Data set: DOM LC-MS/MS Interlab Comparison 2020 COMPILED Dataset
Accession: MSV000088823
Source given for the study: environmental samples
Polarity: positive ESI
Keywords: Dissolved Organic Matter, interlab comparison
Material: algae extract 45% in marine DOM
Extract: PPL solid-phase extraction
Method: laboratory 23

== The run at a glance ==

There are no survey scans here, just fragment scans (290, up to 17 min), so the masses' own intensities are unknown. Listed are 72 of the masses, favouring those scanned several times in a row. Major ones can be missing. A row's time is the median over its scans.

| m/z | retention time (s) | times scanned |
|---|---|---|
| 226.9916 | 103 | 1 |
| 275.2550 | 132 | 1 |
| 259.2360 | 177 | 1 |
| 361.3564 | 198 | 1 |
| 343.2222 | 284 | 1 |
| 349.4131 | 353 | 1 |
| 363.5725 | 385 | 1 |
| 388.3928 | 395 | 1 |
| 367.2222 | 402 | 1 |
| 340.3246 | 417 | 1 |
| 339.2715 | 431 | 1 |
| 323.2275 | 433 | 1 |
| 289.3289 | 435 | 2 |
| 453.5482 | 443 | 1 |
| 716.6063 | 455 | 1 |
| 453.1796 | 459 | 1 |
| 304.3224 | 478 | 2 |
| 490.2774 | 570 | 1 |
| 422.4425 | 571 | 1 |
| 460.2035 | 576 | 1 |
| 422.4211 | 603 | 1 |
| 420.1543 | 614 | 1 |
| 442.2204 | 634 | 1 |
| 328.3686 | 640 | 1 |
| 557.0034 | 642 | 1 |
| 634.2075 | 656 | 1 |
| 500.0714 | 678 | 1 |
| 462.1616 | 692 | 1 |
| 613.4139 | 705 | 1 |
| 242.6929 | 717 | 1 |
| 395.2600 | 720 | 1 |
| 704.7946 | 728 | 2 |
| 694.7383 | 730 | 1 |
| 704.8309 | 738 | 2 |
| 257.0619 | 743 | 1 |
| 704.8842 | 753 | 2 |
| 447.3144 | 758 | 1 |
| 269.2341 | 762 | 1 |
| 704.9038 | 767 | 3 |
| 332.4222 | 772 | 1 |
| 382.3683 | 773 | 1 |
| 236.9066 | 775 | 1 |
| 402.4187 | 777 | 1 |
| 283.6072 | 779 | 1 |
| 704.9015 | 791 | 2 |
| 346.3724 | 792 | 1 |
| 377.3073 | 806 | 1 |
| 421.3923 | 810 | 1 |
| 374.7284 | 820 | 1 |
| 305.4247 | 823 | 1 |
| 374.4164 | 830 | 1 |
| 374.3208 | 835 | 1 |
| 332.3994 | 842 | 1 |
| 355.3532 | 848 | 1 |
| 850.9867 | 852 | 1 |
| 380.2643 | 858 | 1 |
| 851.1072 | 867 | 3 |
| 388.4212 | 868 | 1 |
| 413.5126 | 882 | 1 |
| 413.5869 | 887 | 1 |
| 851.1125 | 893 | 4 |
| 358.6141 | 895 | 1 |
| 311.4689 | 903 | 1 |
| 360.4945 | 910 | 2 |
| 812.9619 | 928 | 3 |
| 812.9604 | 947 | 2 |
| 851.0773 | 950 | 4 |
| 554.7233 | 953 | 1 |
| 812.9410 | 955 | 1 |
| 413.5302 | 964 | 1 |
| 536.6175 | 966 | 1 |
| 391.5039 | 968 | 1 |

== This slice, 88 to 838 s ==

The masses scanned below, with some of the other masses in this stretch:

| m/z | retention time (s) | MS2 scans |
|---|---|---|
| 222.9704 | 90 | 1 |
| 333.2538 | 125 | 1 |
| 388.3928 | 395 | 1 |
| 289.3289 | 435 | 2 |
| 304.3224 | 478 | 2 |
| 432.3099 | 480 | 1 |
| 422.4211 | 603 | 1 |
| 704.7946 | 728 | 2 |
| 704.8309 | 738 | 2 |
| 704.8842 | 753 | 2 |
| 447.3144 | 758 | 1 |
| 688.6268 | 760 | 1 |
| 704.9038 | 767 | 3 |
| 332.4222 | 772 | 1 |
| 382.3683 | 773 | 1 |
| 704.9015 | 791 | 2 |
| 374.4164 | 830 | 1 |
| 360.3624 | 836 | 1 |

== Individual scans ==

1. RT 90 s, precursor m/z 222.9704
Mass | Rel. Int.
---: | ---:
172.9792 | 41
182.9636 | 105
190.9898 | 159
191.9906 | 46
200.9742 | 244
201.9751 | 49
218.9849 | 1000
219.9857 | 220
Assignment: Reads as inorganic or metal-containing ion.

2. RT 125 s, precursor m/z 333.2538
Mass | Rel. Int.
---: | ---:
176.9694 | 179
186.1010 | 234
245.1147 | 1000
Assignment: Tentative composition C20H33N2O2+.

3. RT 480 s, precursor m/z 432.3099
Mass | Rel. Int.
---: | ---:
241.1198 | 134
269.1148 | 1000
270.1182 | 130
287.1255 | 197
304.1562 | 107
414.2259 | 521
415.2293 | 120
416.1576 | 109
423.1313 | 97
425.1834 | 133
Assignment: Tentative composition C26H42NO4+. Much of the strong signal is not assigned to this ion.

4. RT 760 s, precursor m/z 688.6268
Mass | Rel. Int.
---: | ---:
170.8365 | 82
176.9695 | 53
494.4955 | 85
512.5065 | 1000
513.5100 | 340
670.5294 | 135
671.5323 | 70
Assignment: Reads as inorganic or metal-containing ion.

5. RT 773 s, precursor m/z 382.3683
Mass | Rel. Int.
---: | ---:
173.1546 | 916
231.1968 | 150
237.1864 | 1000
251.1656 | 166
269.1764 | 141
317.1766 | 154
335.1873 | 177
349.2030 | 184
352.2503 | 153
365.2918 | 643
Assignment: Tentative composition C24H48NO2+.

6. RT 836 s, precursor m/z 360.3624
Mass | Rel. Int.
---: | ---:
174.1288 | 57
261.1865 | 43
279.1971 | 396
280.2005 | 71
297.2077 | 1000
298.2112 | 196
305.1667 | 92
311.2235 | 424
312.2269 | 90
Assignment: Tentative composition C25H46N+. Much of the strong signal is not assigned to this ion.

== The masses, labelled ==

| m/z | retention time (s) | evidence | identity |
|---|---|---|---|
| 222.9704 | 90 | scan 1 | probably an inorganic or metal-containing ion |
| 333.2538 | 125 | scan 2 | tentatively C20H33N2O2+ |
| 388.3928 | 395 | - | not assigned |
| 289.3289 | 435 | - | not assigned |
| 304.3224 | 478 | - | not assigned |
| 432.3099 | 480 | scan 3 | tentatively C26H42NO4+ (the spectrum may be mixed) |
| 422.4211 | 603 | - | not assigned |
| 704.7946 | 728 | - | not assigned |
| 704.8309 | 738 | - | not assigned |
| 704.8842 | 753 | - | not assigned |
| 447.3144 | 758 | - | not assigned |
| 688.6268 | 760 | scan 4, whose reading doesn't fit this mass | not assigned |
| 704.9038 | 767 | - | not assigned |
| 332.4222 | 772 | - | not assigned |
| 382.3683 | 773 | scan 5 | tentatively C24H48NO2+ |
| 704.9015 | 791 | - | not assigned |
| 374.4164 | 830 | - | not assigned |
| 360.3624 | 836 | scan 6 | tentatively C25H46N+ (the spectrum may be mixed) |